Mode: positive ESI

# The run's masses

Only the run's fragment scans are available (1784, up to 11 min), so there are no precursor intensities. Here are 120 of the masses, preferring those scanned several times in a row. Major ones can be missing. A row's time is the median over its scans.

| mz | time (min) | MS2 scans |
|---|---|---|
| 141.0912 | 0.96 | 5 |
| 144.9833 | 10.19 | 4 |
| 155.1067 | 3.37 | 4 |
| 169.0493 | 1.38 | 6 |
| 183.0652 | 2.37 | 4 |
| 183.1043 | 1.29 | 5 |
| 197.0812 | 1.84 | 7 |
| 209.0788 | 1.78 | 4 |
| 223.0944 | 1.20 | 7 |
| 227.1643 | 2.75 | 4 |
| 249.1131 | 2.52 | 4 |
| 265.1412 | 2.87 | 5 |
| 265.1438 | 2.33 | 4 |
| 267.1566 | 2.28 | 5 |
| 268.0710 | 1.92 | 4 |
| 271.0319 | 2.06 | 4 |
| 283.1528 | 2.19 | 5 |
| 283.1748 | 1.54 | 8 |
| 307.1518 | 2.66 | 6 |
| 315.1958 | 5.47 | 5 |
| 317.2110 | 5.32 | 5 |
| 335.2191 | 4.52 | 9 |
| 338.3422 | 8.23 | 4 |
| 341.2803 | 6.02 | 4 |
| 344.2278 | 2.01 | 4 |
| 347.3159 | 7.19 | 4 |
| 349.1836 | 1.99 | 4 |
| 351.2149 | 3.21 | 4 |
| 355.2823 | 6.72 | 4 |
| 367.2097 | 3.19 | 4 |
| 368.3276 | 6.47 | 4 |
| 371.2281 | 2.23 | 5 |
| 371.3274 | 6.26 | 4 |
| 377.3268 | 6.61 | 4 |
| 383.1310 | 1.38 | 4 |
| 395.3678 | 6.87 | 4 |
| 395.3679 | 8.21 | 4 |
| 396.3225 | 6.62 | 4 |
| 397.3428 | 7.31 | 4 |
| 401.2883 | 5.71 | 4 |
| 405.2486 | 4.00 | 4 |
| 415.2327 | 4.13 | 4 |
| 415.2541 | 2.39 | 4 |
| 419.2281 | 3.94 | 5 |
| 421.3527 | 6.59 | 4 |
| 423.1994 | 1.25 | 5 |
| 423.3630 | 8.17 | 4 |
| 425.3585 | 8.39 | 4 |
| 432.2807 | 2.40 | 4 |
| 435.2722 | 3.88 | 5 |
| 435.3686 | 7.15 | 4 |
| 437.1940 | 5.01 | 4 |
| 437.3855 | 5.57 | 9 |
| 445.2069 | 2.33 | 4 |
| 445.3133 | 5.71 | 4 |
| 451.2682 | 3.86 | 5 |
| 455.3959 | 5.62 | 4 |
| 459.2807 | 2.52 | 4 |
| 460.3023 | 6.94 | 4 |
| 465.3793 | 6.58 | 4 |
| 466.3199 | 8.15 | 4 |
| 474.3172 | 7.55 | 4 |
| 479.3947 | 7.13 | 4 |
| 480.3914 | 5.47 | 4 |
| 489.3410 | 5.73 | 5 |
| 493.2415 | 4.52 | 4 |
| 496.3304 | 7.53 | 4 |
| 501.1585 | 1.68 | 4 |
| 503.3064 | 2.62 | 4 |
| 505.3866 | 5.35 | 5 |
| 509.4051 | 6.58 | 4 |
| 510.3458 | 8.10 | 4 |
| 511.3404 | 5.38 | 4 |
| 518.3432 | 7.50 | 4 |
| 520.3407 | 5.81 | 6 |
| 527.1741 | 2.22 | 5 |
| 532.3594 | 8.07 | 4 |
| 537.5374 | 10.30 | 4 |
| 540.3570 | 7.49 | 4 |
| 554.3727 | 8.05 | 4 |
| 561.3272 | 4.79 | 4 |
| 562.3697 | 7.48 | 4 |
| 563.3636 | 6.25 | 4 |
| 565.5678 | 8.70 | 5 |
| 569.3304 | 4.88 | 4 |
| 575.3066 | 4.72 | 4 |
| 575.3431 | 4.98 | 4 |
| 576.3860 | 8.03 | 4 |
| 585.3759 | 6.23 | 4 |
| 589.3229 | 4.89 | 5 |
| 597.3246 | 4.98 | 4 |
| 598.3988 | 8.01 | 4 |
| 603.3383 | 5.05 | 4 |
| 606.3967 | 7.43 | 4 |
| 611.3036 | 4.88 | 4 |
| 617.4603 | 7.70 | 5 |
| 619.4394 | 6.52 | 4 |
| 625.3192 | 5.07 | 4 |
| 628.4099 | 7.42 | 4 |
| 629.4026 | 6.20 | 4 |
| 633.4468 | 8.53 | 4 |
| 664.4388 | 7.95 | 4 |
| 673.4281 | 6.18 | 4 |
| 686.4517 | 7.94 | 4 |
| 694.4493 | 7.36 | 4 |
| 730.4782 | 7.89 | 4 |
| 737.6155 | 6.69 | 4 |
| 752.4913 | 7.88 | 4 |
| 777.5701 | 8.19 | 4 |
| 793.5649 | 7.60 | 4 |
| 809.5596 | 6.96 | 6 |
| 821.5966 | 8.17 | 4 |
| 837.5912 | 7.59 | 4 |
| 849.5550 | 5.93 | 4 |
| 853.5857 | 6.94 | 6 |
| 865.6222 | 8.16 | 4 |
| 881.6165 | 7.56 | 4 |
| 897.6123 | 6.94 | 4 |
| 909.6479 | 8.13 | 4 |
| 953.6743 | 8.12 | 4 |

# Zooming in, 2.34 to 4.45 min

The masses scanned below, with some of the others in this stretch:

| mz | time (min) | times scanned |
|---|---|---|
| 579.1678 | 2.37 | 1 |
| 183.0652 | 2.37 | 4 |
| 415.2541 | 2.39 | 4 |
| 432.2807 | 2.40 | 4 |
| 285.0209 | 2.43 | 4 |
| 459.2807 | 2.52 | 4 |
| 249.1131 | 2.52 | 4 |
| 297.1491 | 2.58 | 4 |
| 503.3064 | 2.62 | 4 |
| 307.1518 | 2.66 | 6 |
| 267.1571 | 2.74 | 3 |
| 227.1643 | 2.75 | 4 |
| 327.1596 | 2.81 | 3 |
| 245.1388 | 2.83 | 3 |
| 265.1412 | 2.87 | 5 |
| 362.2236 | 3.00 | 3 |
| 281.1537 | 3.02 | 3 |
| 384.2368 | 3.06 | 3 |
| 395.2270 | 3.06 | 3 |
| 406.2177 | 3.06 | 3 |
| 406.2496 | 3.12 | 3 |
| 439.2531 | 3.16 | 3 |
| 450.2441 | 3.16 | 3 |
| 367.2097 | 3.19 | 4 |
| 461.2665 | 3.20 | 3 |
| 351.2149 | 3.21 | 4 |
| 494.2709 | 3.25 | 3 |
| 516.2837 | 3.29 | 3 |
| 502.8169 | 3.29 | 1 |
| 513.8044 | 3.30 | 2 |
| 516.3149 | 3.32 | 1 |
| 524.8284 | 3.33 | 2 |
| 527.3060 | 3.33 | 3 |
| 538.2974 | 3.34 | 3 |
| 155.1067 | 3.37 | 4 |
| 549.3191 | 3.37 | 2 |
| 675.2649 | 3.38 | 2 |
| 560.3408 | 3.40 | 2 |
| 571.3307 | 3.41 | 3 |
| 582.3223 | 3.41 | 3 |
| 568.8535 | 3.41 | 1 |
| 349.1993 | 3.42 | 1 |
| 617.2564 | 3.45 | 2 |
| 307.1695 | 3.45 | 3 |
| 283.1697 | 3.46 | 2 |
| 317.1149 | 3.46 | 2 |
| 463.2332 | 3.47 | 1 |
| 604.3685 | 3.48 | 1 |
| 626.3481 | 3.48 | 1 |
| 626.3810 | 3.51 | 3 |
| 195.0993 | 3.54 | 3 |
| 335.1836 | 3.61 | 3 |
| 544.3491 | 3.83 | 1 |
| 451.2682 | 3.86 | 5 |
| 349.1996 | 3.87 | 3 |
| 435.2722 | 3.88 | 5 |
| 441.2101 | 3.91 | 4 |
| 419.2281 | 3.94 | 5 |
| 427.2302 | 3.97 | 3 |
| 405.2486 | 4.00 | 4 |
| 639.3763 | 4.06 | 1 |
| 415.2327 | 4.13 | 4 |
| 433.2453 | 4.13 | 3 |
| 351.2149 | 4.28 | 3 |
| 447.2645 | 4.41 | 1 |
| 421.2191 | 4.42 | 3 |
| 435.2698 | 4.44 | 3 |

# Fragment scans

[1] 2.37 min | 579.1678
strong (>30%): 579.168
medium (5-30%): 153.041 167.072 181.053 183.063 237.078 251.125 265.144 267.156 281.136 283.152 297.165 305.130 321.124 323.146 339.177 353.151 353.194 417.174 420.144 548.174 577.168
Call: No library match. No confident formula.

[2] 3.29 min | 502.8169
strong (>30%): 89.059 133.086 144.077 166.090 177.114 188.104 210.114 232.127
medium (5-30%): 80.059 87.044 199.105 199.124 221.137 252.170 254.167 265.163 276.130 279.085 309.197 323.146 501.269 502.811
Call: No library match. No confident formula. By mass alone: 133.086 C6H13O3+, 89.059 C4H9O2+, 87.044 C4H7O2+. Possible markers: 133.086 (polyethylene glycol unit), 89.059 (polyethylene glycol unit).

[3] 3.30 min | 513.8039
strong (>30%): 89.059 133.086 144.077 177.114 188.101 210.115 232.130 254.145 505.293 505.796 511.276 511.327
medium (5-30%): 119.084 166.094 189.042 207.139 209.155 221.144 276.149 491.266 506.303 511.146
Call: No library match. No confident formula. By mass alone: 133.086 C6H13O3+, 89.059 C4H9O2+. Possible markers: 133.086 (polyethylene glycol unit), 89.059 (polyethylene glycol unit).

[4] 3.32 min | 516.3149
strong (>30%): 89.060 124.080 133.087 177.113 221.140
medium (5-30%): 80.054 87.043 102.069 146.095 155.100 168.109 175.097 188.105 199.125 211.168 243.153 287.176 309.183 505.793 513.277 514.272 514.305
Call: Ion formula probably C26H46NO9+. This scan alone may not settle the call.

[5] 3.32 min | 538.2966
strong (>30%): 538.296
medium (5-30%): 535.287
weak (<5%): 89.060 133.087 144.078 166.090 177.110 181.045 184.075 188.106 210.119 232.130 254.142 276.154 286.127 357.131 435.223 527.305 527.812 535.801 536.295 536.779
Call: Ion formula probably C26H45NNaO9+. This ion alone may not settle the call.

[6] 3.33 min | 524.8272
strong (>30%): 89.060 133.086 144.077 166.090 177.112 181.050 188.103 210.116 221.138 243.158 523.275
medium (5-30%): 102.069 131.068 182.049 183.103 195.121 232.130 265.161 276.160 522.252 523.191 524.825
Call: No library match. No confident formula. By mass alone: 133.086 C6H13O3+, 89.060 C4H9O2+. Possible markers: 133.086 (polyethylene glycol unit), 89.060 (polyethylene glycol unit).

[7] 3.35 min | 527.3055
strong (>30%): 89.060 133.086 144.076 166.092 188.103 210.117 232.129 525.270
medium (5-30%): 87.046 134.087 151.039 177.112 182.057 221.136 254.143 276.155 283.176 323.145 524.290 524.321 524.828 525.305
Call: Ion formula probably C24H47O12+. This scan alone may not settle the call.

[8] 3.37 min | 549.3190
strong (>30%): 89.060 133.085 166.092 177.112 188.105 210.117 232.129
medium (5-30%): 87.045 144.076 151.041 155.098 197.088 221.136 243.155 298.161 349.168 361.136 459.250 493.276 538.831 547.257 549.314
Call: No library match. No confident formula. By mass alone: 144.076 C5H10N3O2+, 89.060 C4H9O2+. Possible markers: 89.060 (polyethylene glycol unit).

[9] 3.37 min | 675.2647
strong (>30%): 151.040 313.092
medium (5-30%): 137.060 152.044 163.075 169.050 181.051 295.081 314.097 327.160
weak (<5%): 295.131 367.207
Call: [M+H]+ of C34H42O14; a weak lead is COc1cc(CC(CO)C(CO)Cc2ccc(OC3OC(COC(=O)c4ccc(O)c(OC)c4)C(O)C(O)C3O)c(OC)c2)ccc1O or something close to it. Estimated probability 0.52.
Peak assignments: 137.060 C8H9O2+; 151.040 C8H7O3+; 163.075 C10H11O2+; 169.050 C8H9O4+; 295.081 C14H15O7+; 313.092 C14H17O8+
Possible structures for C34H42O14 [M+H]+ (probability): COc1cc(CC(CO)C(CO)Cc2ccc(OC3OC(COC(=O)c4ccc(O)c(OC)c4)C(O)C(O)C3O)c(OC)c2)ccc1O 41%; none of these 59%

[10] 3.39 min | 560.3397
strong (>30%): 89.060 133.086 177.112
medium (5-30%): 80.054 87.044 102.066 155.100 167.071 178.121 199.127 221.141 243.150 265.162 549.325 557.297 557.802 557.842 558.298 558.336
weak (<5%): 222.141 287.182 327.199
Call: Ion formula probably C28H50NO10+. This scan alone may not settle the call. Estimated probability 0.76.
Peak assignments: 87.044 C4H7O2+; 89.060 C4H9O2+; 133.086 C6H13O3+; 167.071 C9H11O3+; 177.112 C8H17O4+; 221.141 C13H19NO2+•

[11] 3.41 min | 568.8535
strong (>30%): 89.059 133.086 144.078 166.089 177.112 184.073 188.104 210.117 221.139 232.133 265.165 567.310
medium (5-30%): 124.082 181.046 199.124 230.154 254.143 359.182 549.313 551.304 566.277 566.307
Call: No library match. No confident formula. By mass alone: 133.086 C6H13O3+, 89.059 C4H9O2+. Possible markers: 133.086 (polyethylene glycol unit), 89.059 (polyethylene glycol unit).

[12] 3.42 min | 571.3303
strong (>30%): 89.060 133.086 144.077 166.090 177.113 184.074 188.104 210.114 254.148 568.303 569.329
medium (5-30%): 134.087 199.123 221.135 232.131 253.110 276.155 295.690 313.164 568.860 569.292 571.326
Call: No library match. No confident formula. By mass alone: 133.086 C6H13O3+, 89.060 C4H9O2+. Possible markers: 133.086 (polyethylene glycol unit), 89.060 (polyethylene glycol unit).

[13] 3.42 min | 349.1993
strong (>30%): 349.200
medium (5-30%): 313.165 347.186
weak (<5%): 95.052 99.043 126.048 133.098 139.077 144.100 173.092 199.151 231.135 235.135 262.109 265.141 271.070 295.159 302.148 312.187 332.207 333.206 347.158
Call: Ion formula probably C20H29O5+. This scan alone may not settle the call.

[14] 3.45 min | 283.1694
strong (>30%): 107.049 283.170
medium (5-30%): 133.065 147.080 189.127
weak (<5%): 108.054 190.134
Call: Ion formula C19H23O2+; adduct and structure open. This scan alone may not settle the call. Estimated probability 0.92.
Peak assignments: 107.049 C7H7O+; 133.065 C9H9O+; 147.080 C10H11O+; 189.127 C13H17O+ (loss of C6H6O); 283.170 C19H23O2+ (precursor)

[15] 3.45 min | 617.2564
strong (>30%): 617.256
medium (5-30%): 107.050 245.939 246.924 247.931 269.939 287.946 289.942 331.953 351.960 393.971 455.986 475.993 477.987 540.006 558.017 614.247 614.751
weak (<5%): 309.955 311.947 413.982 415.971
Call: Ion formula probably C30H42NaO12+. This scan alone may not settle the call.

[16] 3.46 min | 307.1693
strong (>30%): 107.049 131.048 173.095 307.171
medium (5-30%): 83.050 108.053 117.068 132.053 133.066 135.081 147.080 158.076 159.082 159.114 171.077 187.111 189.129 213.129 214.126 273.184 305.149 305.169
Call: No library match. No confident formula. By mass alone: 135.081 C9H11O+, 107.049 C7H7O+.

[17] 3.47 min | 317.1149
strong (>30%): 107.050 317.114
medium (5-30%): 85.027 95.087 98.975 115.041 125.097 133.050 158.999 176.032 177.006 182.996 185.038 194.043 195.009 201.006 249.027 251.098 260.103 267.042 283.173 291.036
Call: Ion formula probably C19H18NaO3+. This ion alone may not settle the call. Much of the strong signal is not assigned to this ion.

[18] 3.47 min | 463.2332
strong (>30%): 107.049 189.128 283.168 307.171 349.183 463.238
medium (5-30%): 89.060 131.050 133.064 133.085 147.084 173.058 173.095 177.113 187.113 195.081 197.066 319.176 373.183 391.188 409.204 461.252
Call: Ion formula C25H35O8+; adduct and structure open. This scan alone may not settle the call.

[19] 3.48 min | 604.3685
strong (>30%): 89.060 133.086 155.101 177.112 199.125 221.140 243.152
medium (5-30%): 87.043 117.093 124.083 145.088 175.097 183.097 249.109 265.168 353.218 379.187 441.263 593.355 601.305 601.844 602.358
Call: Ion formula C30H54NO11+; adduct and structure open. This scan alone may not settle the call. Estimated probability 0.90.
Peak assignments: 87.043 C4H7O2+; 89.060 C4H9O2+; 133.086 C6H13O3+; 175.097 C8H15O4+; 177.112 C8H17O4+; 221.140 C13H19NO2+•; 265.168 C15H23NO3+•; 441.263 C27H37O5+

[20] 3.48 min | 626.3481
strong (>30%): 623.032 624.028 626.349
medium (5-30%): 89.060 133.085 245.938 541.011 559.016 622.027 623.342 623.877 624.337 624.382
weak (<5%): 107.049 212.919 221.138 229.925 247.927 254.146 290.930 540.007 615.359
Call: Ion formula probably C30H53NNaO11+. This ion alone may not settle the call. Much of the strong signal is not assigned to this ion.

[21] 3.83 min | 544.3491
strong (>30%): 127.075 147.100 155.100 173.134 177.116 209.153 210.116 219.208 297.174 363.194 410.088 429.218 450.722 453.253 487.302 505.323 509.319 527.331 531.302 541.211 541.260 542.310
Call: Ion formula probably C28H50NO9+. This scan alone may not settle the call.

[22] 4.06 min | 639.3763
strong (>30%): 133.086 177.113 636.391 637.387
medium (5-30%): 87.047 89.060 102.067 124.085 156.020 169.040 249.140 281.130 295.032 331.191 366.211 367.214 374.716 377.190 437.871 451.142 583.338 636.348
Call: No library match. No confident formula. By mass alone: 133.086 C6H13O3+, 89.060 C4H9O2+. Possible markers: 133.086 (polyethylene glycol unit), 89.060 (polyethylene glycol unit).

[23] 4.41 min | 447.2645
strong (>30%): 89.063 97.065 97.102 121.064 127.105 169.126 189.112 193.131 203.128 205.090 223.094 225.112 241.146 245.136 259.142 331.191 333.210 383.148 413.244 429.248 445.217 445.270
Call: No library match. No confident formula. By mass alone: 97.102 C7H13+, 97.065 C6H9O+.

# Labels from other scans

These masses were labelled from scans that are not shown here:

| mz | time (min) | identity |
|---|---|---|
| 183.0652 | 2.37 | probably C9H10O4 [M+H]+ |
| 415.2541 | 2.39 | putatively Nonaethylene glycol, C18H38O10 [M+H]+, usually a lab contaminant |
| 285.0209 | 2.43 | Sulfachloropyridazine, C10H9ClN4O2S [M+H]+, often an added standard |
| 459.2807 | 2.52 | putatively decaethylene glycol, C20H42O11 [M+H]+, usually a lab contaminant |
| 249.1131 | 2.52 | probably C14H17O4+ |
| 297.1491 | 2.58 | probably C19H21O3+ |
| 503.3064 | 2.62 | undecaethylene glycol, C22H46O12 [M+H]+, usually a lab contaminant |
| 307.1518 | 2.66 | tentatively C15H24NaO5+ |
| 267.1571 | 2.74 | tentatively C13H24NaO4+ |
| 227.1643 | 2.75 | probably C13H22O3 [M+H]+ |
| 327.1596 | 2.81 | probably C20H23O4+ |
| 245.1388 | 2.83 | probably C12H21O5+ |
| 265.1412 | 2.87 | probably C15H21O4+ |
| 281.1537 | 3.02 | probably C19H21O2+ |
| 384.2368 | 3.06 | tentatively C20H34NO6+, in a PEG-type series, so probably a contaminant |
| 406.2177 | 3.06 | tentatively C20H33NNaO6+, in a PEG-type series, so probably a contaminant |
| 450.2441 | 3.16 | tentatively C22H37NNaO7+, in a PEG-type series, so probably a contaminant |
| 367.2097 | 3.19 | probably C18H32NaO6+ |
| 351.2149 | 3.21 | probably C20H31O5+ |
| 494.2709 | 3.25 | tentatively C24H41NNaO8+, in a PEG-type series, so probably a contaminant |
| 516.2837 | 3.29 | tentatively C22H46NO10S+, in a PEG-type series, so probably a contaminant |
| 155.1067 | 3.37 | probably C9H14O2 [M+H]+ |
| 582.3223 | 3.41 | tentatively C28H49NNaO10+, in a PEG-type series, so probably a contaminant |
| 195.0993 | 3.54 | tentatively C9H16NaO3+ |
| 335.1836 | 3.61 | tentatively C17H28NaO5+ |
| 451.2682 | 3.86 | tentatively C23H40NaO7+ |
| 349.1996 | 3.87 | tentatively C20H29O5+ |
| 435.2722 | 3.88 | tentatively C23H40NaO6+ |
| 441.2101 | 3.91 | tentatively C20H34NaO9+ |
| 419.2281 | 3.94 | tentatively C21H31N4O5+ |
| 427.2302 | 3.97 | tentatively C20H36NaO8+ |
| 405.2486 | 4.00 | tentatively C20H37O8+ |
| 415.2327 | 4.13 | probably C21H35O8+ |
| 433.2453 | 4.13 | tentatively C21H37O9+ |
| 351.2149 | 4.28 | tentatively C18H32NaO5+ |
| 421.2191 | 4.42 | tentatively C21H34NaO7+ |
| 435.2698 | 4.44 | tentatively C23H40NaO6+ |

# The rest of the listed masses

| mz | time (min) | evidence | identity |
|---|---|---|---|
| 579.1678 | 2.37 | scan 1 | unlabelled |
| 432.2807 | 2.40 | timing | probably [M+NH4]+ of the molecule that gives 415.2541 (putatively Nonaethylene glycol), usually a lab contaminant |
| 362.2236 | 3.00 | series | likely a PEG-type polymer or detergent, one of a series with steps of C2H4O |
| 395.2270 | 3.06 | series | likely a PEG-type polymer or detergent, one of a series with steps of C2H4O |
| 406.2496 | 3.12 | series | likely a PEG-type polymer or detergent, one of a series with steps of C2H4O |
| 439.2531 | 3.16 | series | likely a PEG-type polymer or detergent, one of a series with steps of C2H4O |
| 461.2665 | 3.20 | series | likely a PEG-type polymer or detergent, one of a series with steps of C2H4O |
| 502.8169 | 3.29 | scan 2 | unlabelled |
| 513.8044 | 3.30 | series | likely a PEG-type polymer or detergent, one of a series with steps of C2H4O |
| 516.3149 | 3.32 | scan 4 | tentatively C26H46NO9+, in a PEG-type series, so probably a contaminant |
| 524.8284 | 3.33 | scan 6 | unlabelled |
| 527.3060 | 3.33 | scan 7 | tentatively C24H47O12+, in a PEG-type series, so probably a contaminant |
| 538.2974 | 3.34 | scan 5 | tentatively C26H45NNaO9+, in a PEG-type series, so probably a contaminant |
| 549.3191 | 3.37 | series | likely a PEG-type polymer or detergent, one of a series with steps of C2H4O |
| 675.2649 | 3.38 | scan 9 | tentatively COc1cc(CC(CO)C(CO)Cc2ccc(OC3OC(COC(=O)c4ccc(O)c(OC)c4)C(O)C(O)C3O)c(OC)c2)ccc1O or an isomer, C34H42O14 [M+H]+ |
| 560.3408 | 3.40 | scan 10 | tentatively C28H50NO10+, in a PEG-type series, so probably a contaminant |
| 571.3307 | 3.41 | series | likely a PEG-type polymer or detergent, one of a series with steps of C2H4O |
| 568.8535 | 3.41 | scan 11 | unlabelled |
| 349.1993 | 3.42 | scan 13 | tentatively C20H29O5+ |
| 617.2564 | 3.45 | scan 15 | tentatively C30H42NaO12+ |
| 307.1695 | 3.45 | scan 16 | unlabelled |
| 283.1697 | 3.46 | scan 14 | probably C19H23O2+ |
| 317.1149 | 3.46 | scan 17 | tentatively C19H18NaO3+ (the spectrum may be mixed) |
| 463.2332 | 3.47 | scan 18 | probably C25H35O8+ |
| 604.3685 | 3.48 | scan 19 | probably C30H54NO11+, in a PEG-type series, so probably a contaminant |
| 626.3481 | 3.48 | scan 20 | tentatively C30H53NNaO11+ (the spectrum may be mixed), in a PEG-type series, so probably a contaminant |
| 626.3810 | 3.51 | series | likely a PEG-type polymer or detergent, one of a series with steps of C2H4O |
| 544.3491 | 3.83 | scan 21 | tentatively C28H50NO9+ |
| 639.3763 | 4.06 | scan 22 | unlabelled |
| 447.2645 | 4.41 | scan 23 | unlabelled |

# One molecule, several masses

- At 2.39 min, 2 masses probably come from one molecule, putatively Nonaethylene glycol (C18H38O10), usually a lab contaminant: 415.2541 [M+H]+ and 432.2807 [M+NH4]+.